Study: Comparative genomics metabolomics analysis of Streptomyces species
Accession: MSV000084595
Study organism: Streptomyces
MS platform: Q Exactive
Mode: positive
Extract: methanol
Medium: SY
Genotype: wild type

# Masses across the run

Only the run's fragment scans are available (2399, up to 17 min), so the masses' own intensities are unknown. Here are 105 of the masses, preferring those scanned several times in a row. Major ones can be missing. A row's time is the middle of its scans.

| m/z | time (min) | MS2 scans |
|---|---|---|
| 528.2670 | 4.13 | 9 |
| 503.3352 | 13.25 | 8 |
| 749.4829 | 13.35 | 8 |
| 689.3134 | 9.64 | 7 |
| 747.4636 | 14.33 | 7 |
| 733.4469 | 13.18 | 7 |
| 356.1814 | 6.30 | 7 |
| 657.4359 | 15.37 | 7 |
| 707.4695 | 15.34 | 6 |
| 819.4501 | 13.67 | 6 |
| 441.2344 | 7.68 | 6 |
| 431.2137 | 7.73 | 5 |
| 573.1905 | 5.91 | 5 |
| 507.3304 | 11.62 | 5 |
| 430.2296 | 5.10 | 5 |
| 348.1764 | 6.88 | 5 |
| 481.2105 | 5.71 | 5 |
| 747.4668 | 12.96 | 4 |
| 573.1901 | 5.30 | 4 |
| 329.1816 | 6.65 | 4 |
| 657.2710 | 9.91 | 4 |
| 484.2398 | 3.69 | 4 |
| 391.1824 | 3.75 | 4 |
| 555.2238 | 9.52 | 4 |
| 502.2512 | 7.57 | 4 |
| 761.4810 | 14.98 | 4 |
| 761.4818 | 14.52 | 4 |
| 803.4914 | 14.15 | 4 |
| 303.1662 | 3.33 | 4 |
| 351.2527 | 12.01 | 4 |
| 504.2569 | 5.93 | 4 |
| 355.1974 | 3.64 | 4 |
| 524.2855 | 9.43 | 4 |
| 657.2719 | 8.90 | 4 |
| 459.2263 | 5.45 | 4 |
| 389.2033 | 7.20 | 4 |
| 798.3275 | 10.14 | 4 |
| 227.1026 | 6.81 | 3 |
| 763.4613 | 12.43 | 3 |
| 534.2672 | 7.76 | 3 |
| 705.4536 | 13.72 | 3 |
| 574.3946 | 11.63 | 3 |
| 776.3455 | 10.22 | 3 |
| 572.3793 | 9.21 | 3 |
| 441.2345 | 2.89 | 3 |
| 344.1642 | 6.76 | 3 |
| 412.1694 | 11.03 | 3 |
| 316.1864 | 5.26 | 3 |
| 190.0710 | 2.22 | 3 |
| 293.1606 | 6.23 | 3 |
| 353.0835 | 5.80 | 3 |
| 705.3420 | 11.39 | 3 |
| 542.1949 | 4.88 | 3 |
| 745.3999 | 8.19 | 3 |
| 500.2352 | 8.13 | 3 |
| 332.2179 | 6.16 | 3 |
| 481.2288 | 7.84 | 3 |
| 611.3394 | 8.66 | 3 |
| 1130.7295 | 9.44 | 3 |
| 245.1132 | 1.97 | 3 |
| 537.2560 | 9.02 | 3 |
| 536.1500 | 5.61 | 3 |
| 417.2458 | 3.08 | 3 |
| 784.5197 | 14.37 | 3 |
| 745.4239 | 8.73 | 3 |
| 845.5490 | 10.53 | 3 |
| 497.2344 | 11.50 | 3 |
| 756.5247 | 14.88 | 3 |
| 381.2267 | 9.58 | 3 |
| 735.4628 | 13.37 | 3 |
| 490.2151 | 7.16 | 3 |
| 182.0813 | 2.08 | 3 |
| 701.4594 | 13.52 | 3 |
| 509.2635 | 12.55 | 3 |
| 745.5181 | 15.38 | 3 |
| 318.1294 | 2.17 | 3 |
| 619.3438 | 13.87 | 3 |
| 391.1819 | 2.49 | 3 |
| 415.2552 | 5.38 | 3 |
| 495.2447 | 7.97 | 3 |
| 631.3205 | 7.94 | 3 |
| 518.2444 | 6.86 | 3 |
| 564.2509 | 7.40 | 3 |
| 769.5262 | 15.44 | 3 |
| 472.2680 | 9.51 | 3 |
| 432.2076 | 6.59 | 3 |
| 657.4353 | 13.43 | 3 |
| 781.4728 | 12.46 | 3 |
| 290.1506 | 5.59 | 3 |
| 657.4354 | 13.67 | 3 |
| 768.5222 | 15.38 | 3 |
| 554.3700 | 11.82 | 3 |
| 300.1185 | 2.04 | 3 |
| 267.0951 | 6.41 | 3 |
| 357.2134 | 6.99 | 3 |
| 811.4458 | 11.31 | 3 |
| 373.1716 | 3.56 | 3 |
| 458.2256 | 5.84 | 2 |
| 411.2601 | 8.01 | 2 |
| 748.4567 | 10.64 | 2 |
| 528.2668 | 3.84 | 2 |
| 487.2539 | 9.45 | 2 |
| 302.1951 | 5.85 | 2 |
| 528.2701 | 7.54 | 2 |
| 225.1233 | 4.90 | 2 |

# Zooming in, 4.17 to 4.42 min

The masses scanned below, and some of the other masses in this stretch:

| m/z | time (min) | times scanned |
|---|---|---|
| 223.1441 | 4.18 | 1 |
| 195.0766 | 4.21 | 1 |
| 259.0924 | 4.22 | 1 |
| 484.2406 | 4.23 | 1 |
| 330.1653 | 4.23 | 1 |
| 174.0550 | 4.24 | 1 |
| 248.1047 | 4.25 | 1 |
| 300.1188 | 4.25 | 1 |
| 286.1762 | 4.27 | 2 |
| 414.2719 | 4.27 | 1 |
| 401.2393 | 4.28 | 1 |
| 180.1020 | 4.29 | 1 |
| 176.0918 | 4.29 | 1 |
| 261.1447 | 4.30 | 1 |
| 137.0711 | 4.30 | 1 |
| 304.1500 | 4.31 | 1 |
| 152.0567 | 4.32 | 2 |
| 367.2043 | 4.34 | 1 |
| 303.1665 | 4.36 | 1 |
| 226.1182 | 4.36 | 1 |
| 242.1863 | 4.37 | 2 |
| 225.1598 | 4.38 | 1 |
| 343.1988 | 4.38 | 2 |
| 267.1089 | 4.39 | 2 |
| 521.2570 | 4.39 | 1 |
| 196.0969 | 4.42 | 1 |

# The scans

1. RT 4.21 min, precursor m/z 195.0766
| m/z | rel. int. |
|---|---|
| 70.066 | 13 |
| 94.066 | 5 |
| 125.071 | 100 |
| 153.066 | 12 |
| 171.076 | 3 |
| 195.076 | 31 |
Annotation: Ion formula C9H11N2O3+; adduct and structure open. Confidence 1.00.
Fragment ions:
- 70.066 = C4H8N+
- 94.066 = C6H8N+
- 125.071 = C6H9N2O+ (C3H2O2 lost)
- 153.066 = C7H9N2O2+ (C2H2O lost)
- 195.076 = C9H11N2O3+ (precursor)

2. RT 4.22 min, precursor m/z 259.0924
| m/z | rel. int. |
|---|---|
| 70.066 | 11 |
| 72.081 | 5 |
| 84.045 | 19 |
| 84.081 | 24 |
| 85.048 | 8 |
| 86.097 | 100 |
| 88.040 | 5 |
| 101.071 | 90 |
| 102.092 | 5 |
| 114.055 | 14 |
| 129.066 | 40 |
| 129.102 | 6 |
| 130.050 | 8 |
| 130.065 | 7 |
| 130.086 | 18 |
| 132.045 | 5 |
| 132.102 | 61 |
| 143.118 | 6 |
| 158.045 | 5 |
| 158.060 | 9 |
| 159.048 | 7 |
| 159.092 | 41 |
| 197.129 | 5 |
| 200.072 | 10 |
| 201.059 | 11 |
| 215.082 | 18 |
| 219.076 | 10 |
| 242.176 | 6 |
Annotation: Ion C10H15N2O6+, likely [M+H]+ of C10H14N2O6; structure open. Confidence 0.86. Class: Carboxylic acids and derivatives.
Fragment ions:
- 70.066 = C4H8N+
- 72.081 = C4H10N+
- 84.045 = C4H6NO+
- 84.081 = C5H10N+
- 86.097 = C5H12N+
- 88.040 = C3H6NO2+
- 101.071 = C4H9N2O+
- 102.092 = C5H12NO+
- 114.055 = C5H8NO2+
- 129.066 = C5H9N2O2+
- 129.102 = C6H13N2O+
- 130.050 = C5H8NO3+
- 130.065 = C9H8N+
- 130.086 = C6H12NO2+
- 132.045 = C8H6NO+
- 143.118 = C7H15N2O+
- 158.045 = C6H8NO4+
Chance of each structure:
- .gamma.-Glutamyl-L-glutamic Acid, NC(CCC(=O)NC(CCC(=O)O)C(=O)O)C(=O)O as [M+H-H2O]+ 7%
- O=C(O)CCC1N=C(O)C(CCC(=O)O)N=C1O as [M+H]+ 5%
- none of these 88%

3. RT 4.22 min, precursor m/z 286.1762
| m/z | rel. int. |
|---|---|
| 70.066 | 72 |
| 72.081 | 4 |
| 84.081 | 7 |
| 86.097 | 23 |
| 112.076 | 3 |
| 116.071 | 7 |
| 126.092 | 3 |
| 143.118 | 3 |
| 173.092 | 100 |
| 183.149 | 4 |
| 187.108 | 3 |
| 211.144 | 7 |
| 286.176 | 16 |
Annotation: [M+H]+ of C13H23N3O4; a weak lead is Ile-Pro-Gly, CCC(C)C(N)C(=O)N1CCCC1C(=O)NCC(=O)O or something close to it. Confidence 0.51. Class: Carboxylic acids and derivatives.
Fragment ions:
- 70.066 = C4H8N+
- 72.081 = C4H10N+
- 84.081 = C5H10N+
- 86.097 = C5H12N+
- 116.071 = C5H10NO2+
- 173.092 = C7H13N2O3+
- 183.149 = C10H19N2O+
- 211.144 = C11H19N2O2+ (C2H5NO2 lost)
- 286.176 = C13H24N3O4+ (precursor)

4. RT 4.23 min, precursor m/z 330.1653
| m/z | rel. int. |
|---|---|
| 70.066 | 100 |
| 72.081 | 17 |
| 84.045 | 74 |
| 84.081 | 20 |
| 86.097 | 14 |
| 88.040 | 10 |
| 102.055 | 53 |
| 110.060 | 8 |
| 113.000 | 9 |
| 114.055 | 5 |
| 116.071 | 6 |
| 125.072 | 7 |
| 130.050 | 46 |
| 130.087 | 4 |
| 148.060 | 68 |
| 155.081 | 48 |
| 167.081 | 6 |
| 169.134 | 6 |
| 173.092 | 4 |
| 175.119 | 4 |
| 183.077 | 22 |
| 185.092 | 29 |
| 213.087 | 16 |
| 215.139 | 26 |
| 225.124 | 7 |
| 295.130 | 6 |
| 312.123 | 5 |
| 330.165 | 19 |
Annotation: Ion C14H24N3O6+, likely [M+H]+ of C14H23N3O6; structure open. Confidence 0.92.
Fragment ions:
- 70.066 = C4H8N+
- 72.081 = C4H10N+
- 84.045 = C4H6NO+
- 84.081 = C5H10N+
- 86.097 = C5H12N+
- 88.040 = C3H6NO2+
- 102.055 = C4H8NO2+
- 110.060 = C6H8NO+
- 114.055 = C5H8NO2+
- 116.071 = C5H10NO2+
- 125.072 = C6H9N2O+
- 130.050 = C5H8NO3+
- 130.087 = C6H12NO2+
- 148.060 = C5H10NO4+
- 155.081 = C7H11N2O2+
- 169.134 = C9H17N2O+
- 183.077 = C8H11N2O3+
- 185.092 = C8H13N2O3+
- 213.087 = C9H13N2O4+
- 215.139 = C10H19N2O3+
- 225.124 = C11H17N2O3+
- 295.130 = C14H19N2O5+ (H2O + NH3 lost)
- 330.165 = C14H24N3O6+ (precursor)

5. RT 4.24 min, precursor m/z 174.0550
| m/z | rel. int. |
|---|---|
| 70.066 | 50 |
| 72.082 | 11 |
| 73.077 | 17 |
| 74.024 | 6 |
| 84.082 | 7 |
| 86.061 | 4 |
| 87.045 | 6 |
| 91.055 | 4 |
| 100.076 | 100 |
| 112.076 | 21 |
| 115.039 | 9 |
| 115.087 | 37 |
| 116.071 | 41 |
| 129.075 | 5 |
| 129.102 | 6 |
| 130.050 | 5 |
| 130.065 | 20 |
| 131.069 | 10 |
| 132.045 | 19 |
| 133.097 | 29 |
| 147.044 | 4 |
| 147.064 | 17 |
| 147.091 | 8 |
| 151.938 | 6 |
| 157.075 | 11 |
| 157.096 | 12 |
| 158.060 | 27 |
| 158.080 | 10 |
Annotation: Tentative composition C10H8NO2+. Some main peaks are unassigned, so the spectrum may be mixed.

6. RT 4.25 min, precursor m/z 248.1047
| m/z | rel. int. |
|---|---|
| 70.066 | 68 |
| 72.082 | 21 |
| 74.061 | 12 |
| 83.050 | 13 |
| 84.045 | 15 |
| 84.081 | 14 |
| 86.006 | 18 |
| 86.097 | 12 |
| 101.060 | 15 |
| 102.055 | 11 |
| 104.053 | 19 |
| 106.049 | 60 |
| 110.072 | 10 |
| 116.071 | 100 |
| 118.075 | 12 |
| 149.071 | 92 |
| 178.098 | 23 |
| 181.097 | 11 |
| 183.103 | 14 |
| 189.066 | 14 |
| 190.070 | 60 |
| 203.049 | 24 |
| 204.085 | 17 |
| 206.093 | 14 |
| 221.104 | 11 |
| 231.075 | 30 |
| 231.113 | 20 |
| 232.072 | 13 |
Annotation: Fragments with one fitting formula: 116.071 C5H10NO2+, 110.072 C5H8N3+, 102.055 C4H8NO2+, 101.060 C5H9O2+, 86.097 C5H12N+, 84.045 C4H6NO+, 83.050 C5H7O+, 74.061 C3H8NO+. Possible markers: 84.045 (glutamate or glutamine fragment).

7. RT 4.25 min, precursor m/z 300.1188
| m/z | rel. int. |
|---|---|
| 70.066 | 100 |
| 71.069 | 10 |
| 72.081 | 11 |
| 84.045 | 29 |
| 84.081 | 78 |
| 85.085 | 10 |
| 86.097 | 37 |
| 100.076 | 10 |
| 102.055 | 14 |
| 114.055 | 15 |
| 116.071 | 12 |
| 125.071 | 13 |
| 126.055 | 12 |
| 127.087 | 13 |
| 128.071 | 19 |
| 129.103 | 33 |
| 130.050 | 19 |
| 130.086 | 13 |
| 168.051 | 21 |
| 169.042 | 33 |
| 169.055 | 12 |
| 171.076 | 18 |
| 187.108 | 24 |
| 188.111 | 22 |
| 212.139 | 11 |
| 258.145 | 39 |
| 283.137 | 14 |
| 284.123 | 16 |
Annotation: Tentative composition C12H18N3O6+. This ion alone may not settle the call. Confidence 0.88.
Fragment ions:
- 70.066 = C4H8N+
- 72.081 = C4H10N+
- 84.045 = C4H6NO+
- 84.081 = C5H10N+
- 86.097 = C5H12N+
- 100.076 = C5H10NO+
- 102.055 = C4H8NO2+
- 114.055 = C5H8NO2+
- 116.071 = C5H10NO2+
- 125.071 = C6H9N2O+
- 126.055 = C6H8NO2+
- 127.087 = C6H11N2O+
- 128.071 = C6H10NO2+
- 129.103 = C6H13N2O+
- 130.050 = C5H8NO3+
- 130.086 = C6H12NO2+
- 168.051 = C4H10NO6+
- 171.076 = C7H11N2O3+
- 187.108 = C8H15N2O3+
- 212.139 = C10H18N3O2+ (C2O4 lost)

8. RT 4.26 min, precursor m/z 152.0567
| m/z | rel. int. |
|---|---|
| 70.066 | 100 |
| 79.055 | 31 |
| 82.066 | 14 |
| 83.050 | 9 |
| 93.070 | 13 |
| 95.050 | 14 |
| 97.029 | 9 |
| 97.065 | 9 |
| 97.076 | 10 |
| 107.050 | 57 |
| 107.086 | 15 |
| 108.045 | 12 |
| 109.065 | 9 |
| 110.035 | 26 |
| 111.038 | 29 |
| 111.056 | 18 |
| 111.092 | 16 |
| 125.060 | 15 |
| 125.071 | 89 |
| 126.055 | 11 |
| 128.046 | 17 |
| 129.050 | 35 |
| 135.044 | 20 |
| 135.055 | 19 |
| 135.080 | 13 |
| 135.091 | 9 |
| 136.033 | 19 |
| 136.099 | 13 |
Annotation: Tentative composition C5H6N5O+. Some main peaks are unassigned, so the spectrum may be mixed.

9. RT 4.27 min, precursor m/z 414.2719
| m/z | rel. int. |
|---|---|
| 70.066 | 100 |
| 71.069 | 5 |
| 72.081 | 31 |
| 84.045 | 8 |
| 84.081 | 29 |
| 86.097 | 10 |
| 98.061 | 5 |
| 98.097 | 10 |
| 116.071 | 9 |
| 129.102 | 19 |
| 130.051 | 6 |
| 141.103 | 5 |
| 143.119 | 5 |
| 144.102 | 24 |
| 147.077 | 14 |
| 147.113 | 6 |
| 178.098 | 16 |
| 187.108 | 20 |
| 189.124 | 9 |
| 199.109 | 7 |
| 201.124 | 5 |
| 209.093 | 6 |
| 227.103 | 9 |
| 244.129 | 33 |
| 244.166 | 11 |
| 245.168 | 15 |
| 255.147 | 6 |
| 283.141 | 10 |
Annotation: Fragments with one fitting formula: 147.113 C6H15N2O2+, 147.077 C5H11N2O3+, 144.102 C7H14NO2+, 141.103 C7H13N2O+, 130.051 C5H8NO3+, 129.102 C6H13N2O+, 116.071 C5H10NO2+, 98.097 C6H12N+, 86.097 C5H12N+, 84.081 C5H10N+. Possible markers: 84.081 (lysine or pipecolate immonium).

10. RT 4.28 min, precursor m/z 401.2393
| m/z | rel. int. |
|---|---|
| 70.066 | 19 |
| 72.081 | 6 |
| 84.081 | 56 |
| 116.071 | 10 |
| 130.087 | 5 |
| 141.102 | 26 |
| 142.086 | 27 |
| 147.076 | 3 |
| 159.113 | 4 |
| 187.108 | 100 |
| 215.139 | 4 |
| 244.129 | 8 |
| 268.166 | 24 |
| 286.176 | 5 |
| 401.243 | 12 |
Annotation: Ion C18H33N4O6+, likely [M+H]+ of C18H32N4O6; structure open. Confidence 1.00. Class: Carboxylic acids and derivatives.
Fragment ions:
- 70.066 = C4H8N+
- 72.081 = C4H10N+
- 84.081 = C5H10N+
- 116.071 = C5H10NO2+
- 130.087 = C6H12NO2+
- 141.102 = C7H13N2O+
- 142.086 = C7H12NO2+
- 159.113 = C7H15N2O2+
- 187.108 = C8H15N2O3+
- 215.139 = C10H19N2O3+
- 244.129 = C10H18N3O4+
- 268.166 = C13H22N3O3+
- 286.176 = C13H24N3O4+
- 401.243 = C18H33N4O6+ (precursor)
Chance of each structure for C18H32N4O6 [M+H]+:
- CC(C)C(NC(=O)C(N)CCCCNCC(=O)O)C(=O)N1CCCC1C(=O)O (in silico) 18%
- none of these 82%

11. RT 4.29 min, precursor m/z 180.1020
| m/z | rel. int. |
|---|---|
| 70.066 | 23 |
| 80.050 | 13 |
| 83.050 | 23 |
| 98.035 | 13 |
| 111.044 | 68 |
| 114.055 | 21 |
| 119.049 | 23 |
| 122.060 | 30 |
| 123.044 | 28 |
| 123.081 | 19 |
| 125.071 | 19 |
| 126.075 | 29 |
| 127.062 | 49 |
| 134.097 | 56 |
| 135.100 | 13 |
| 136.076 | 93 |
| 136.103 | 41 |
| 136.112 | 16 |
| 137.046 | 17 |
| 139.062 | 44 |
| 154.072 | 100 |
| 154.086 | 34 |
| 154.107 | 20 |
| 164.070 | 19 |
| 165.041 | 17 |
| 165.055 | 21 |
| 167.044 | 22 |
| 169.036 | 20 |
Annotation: Ion C10H14NO2+, likely [M+H]+ of C10H13NO2; structure open. Confidence 0.84.
Fragment ions:
- 70.066 = C4H8N+
- 80.050 = C5H6N+
- 83.050 = C5H7O+ (C5H7NO lost)
- 111.044 = C6H7O2+ (C4H7N lost)
- 114.055 = C5H8NO2+ (C5H6 lost)
- 119.049 = C8H7O+ (C2H7NO lost)
- 122.060 = C7H8NO+ (C3H6O lost)
- 123.044 = C7H7O2+ (C3H7N lost)
- 123.081 = C8H11O+ (C2H3NO lost)
- 134.097 = C9H12N+ (CH2O2 lost)
- 136.076 = C8H10NO+ (C2H4O lost)
- 136.112 = C9H14N+ (CO2 lost)
- 154.086 = C8H12NO2+ (C2H2 lost)
- 164.070 = C9H10NO2+ (CH4 lost)

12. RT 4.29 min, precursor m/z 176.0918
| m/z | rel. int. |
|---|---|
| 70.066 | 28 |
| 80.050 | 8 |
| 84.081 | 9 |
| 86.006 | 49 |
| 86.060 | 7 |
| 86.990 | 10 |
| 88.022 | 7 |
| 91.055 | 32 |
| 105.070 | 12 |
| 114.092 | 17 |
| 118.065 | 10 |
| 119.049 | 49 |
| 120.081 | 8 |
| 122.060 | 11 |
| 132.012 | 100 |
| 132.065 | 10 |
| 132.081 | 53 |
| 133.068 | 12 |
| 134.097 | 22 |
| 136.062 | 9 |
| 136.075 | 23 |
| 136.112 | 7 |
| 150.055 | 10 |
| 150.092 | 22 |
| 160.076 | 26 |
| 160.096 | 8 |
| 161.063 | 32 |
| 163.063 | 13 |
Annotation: Tentative composition C7H14NO4+. Some main peaks are unassigned, so the spectrum may be mixed.

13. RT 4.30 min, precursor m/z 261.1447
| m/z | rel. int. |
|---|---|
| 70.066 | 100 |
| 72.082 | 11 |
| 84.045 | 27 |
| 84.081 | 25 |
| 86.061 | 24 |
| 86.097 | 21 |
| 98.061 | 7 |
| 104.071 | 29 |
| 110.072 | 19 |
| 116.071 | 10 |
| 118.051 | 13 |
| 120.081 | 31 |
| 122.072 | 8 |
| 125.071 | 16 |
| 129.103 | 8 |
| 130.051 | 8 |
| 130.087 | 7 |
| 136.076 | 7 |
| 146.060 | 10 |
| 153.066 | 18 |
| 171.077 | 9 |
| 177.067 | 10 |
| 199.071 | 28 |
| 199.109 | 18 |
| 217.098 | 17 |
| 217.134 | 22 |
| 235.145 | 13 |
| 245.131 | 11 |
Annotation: Fragments with one fitting formula: 130.087 C6H12NO2+, 125.071 C6H9N2O+, 122.072 C6H8N3+, 116.071 C5H10NO2+, 110.072 C5H8N3+, 104.071 C4H10NO2+, 86.097 C5H12N+, 86.061 C4H8NO+. Possible markers: 110.072 (histidine immonium), 86.097 (leucine or isoleucine immonium).

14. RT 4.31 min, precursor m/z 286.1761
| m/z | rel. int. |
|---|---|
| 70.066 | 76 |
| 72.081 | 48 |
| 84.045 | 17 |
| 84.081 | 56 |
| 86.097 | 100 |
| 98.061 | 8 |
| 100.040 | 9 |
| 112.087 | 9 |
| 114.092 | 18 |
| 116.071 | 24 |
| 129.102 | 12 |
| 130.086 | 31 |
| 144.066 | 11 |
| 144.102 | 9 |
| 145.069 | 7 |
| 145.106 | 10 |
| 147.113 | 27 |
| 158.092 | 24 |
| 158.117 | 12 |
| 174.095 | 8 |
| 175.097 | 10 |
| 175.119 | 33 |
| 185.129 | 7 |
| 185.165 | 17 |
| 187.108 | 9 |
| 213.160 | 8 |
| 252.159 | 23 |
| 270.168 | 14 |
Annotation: Ion C13H24N3O4+, likely [M+H]+ of C13H23N3O4; structure open. Confidence 0.95.
Fragment ions:
- 70.066 = C4H8N+
- 72.081 = C4H10N+
- 84.045 = C4H6NO+
- 84.081 = C5H10N+
- 86.097 = C5H12N+
- 98.061 = C5H8NO+
- 100.040 = C4H6NO2+
- 112.087 = C5H10N3+
- 114.092 = C6H12NO+
- 116.071 = C5H10NO2+
- 129.102 = C6H13N2O+
- 130.086 = C6H12NO2+
- 144.066 = C6H10NO3+
- 144.102 = C7H14NO2+
- 147.113 = C6H15N2O2+
- 158.092 = C6H12N3O2+
- 158.117 = C8H16NO2+
- 175.097 = C8H15O4+
- 185.129 = C9H17N2O2+
- 185.165 = C10H21N2O+
- 187.108 = C8H15N2O3+ (C5H9NO lost)
- 213.160 = C11H21N2O2+ (C2H3NO2 lost)

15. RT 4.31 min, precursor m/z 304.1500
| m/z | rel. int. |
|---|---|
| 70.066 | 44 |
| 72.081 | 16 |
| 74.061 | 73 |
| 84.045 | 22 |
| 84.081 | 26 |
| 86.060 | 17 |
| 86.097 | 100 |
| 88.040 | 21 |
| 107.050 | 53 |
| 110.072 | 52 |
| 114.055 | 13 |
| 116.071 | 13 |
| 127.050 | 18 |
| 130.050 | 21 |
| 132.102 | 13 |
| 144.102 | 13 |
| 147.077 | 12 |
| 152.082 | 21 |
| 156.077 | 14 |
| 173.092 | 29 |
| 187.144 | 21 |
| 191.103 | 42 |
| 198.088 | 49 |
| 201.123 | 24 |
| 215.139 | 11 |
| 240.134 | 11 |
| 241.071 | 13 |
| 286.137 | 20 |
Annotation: Ion C12H22N3O6+, likely [M+H]+ of C12H21N3O6; structure open. Confidence 0.97.
Fragment ions:
- 70.066 = C4H8N+
- 72.081 = C4H10N+
- 74.061 = C3H8NO+
- 84.045 = C4H6NO+
- 84.081 = C5H10N+
- 86.060 = C4H8NO+
- 86.097 = C5H12N+
- 88.040 = C3H6NO2+
- 107.050 = C7H7O+
- 110.072 = C5H8N3+
- 114.055 = C5H8NO2+
- 116.071 = C5H10NO2+
- 127.050 = C5H7N2O2+
- 130.050 = C5H8NO3+
- 132.102 = C6H14NO2+
- 144.102 = C7H14NO2+
- 147.077 = C5H11N2O3+
- 152.082 = C7H10N3O+
- 156.077 = C6H10N3O2+
- 173.092 = C7H13N2O3+
- 187.144 = C9H19N2O2+
- 191.103 = C7H15N2O4+
- 198.088 = C8H12N3O3+
- 201.123 = C9H17N2O3+
- 215.139 = C10H19N2O3+ (C2H3NO3 lost)
- 240.134 = C11H18N3O3+ (CH2O2 + H2O lost)

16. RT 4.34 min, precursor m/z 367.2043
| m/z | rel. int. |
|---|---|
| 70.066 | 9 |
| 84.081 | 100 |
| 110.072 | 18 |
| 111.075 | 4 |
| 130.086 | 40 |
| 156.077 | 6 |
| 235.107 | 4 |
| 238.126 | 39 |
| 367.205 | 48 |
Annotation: Tentative composition C19H31N2O3S+. Confidence 0.62.
Fragment ions:
- 70.066 = C4H8N+
- 84.081 = C5H10N+
- 130.086 = C6H12NO2+
- 238.126 = C13H20NOS+
- 367.205 = C19H31N2O3S+ (precursor)

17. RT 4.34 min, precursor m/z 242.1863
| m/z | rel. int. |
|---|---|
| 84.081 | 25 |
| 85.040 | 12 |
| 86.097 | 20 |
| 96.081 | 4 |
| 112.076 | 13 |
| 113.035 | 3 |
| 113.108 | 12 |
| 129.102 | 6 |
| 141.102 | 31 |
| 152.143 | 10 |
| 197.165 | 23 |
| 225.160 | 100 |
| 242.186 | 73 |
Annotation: Ion C12H24N3O2+, likely [M+H]+ of C12H23N3O2; structure open. Confidence 0.74.
Fragment ions:
- 84.081 = C5H10N+
- 85.040 = C3H5N2O+
- 86.097 = C5H12N+
- 96.081 = C6H10N+
- 112.076 = C6H10NO+
- 113.108 = C6H13N2+
- 129.102 = C6H13N2O+
- 141.102 = C7H13N2O+
- 152.143 = C10H18N+ (C2H6N2O2 lost)
- 197.165 = C11H21N2O+ (CH3NO lost)
- 225.160 = C12H21N2O2+ (NH3 lost)
- 242.186 = C12H24N3O2+ (precursor)
Chance of each structure for C12H23N3O2 [M+H]+:
- 3-(4-aminobutyl)-6-(2-methylpropyl)piperazine-2,5-dione, CC(C)CC1NC(=O)C(CCCCN)NC1=O 40%
- 3-(4-aminobutyl)-6-[(2S)-butan-2-yl]piperazine-2,5-dione, CCC(C)C1NC(=O)C(CCCCN)NC1=O (in silico) 10%
- none of these 50%

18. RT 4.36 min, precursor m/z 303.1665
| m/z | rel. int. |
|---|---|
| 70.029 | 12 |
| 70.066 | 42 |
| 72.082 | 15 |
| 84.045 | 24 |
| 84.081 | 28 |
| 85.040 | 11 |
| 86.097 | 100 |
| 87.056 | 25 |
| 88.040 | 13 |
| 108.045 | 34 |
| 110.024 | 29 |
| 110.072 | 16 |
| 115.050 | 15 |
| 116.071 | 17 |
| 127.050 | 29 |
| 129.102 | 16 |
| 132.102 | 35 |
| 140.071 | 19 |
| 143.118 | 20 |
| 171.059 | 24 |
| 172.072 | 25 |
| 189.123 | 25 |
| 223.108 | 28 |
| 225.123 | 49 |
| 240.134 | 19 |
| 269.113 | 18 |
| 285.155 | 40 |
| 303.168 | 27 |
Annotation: Tentative composition C12H23N4O5+. Confidence 0.84.
Fragment ions:
- 70.029 = C3H4NO+
- 70.066 = C4H8N+
- 72.082 = C4H10N+
- 84.045 = C4H6NO+
- 84.081 = C5H10N+
- 85.040 = C3H5N2O+
- 86.097 = C5H12N+
- 87.056 = C3H7N2O+
- 88.040 = C3H6NO2+
- 108.045 = C6H6NO+
- 110.024 = C5H4NO2+
- 110.072 = C5H8N3+
- 115.050 = C4H7N2O2+
- 116.071 = C5H10NO2+
- 127.050 = C5H7N2O2+
- 129.102 = C6H13N2O+
- 132.102 = C6H14NO2+
- 140.071 = C7H10NO2+
- 143.118 = C7H15N2O+
- 172.072 = C6H10N3O3+
- 189.123 = C8H17N2O3+
- 223.108 = C11H15N2O3+
- 225.123 = C11H17N2O3+ (CH6N2O2 lost)
- 240.134 = C11H18N3O3+ (CH5NO2 lost)
- 303.168 = C12H23N4O5+ (precursor)
Chance of each structure for C12H22N4O5 [M+H]+:
- Neuromedin B (1-3), CC(C)CC(NC(=O)C(CC(N)=O)NC(=O)CN)C(=O)O 14%
- CC(C)CC(NC(=O)CNC(=O)CNC(=O)CN)C(=O)O 8%
- Asn-Gly-Ile, CCC(C)C(NC(=O)CNC(=O)C(N)CC(N)=O)C(=O)O 7%
- none of these 71%

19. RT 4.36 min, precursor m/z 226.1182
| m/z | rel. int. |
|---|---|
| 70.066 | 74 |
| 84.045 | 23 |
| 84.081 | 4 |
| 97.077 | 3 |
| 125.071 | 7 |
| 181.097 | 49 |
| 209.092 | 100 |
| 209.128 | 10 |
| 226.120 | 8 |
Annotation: Ion C10H16N3O3+, likely [M+H]+ of C10H15N3O3; structure open. Confidence 0.86. Class: Carboxylic acids and derivatives.
Fragment ions:
- 70.066 = C4H8N+
- 84.045 = C4H6NO+
- 84.081 = C5H10N+
- 125.071 = C6H9N2O+
- 181.097 = C9H13N2O2+ (CH3NO lost)
- 209.092 = C10H13N2O3+ (NH3 lost)
- 226.120 = C10H16N3O3+ (precursor)
Chance of each structure for C10H15N3O3 [M+H]+:
- NC(=O)CCC1NC(=O)C2CCCN2C1=O (in silico) 20%
- NC(=O)C1CCC(=O)N2CCCC2C(=O)N1 4%
- NC(=O)C1CCCN1C(=O)C1CCC(=O)N1 3%
- none of these 73%

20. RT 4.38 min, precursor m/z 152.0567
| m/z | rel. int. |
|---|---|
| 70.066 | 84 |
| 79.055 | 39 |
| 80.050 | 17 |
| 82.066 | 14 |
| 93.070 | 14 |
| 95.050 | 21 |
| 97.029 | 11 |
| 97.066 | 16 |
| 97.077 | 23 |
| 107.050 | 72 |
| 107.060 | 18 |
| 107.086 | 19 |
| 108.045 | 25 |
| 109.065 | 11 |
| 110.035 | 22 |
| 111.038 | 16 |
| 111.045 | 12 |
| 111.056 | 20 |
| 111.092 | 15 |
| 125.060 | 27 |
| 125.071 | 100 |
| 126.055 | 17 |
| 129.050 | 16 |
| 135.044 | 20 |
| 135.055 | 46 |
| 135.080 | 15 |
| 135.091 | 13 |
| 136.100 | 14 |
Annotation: Tentative composition C5H6N5O+. Some main peaks are unassigned, so the spectrum may be mixed.

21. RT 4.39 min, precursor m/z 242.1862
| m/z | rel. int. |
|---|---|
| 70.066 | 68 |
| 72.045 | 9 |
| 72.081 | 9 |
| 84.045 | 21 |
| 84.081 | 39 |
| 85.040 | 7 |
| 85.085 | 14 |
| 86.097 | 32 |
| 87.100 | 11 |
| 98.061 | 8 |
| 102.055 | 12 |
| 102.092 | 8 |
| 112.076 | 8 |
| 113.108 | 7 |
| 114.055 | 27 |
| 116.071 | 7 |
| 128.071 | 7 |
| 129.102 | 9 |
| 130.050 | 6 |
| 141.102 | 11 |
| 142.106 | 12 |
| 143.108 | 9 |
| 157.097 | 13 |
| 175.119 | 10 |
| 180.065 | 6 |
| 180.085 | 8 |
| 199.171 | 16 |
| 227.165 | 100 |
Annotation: Ion formula C12H24N3O2+; adduct and structure open. A better scan would help confirm this. Confidence 0.94.
Fragment ions:
- 70.066 = C4H8N+
- 72.045 = C3H6NO+
- 72.081 = C4H10N+
- 84.045 = C4H6NO+
- 84.081 = C5H10N+
- 85.040 = C3H5N2O+
- 86.097 = C5H12N+
- 98.061 = C5H8NO+
- 102.055 = C4H8NO2+
- 102.092 = C5H12NO+
- 112.076 = C6H10NO+
- 113.108 = C6H13N2+
- 114.055 = C5H8NO2+
- 116.071 = C5H10NO2+
- 128.071 = C6H10NO2+
- 129.102 = C6H13N2O+
- 141.102 = C7H13N2O+
- 143.108 = C8H15O2+ (C4H9N3 lost)
- 157.097 = C7H13N2O2+ (C5H11N lost)
Chance of each structure for C12H23N3O2 [M+H]+:
- 3-(4-aminobutyl)-6-(2-methylpropyl)piperazine-2,5-dione, CC(C)CC1NC(=O)C(CCCCN)NC1=O 33%
- 3-(4-aminobutyl)-6-[(2S)-butan-2-yl]piperazine-2,5-dione, CCC(C)C1NC(=O)C(CCCCN)NC1=O (in silico) 8%
- none of these 59%

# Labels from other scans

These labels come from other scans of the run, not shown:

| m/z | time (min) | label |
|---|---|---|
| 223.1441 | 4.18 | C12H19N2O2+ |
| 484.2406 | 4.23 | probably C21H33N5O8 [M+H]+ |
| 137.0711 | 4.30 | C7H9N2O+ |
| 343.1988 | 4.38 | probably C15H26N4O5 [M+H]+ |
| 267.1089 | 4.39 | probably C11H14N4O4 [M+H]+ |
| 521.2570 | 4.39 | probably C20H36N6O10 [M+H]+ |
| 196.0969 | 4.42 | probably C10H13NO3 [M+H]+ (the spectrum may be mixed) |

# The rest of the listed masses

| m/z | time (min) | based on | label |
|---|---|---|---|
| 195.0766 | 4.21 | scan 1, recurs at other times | C9H11N2O3+ (perhaps background, or a peak's tail) |
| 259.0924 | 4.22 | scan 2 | probably C10H14N2O6 [M+H]+ |
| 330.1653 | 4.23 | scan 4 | probably C14H23N3O6 [M+H]+ |
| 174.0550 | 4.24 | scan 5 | tentatively C10H8NO2+ (the spectrum may be mixed) |
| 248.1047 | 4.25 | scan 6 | unknown |
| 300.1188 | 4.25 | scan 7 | tentatively C12H18N3O6+ |
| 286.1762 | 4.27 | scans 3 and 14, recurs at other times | tentatively Ile-Pro-Gly or an isomer, C13H23N3O4 [M+H]+ (perhaps background, or a peak's tail) |
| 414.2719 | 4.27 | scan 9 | unknown |
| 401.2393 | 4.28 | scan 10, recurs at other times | probably C18H32N4O6 [M+H]+ (perhaps background, or a peak's tail) |
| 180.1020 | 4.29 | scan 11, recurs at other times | probably C10H13NO2 [M+H]+ (perhaps background, or a peak's tail) |
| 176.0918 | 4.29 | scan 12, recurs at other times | tentatively C7H14NO4+ (the spectrum may be mixed) (perhaps background, or a peak's tail) |
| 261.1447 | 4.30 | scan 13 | unknown |
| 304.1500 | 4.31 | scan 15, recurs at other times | probably C12H21N3O6 [M+H]+ (perhaps background, or a peak's tail) |
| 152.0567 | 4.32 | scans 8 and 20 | tentatively C5H6N5O+ (the spectrum may be mixed) |
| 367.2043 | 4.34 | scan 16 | tentatively C19H31N2O3S+ |
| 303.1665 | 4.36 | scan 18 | tentatively C12H23N4O5+ |
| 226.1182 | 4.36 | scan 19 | probably C10H15N3O3 [M+H]+ |
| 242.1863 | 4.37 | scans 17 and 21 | probably C12H23N3O2 [M+H]+ |
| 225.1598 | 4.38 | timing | probably [M+H-NH3]+ of the molecule that gives 242.1863 (C12H23N3O2) |

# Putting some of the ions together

- At 4.37 min, 2 masses probably come from one molecule, C12H23N3O2: 242.1863 [M+H]+ and 225.1598 [M+H-NH3]+.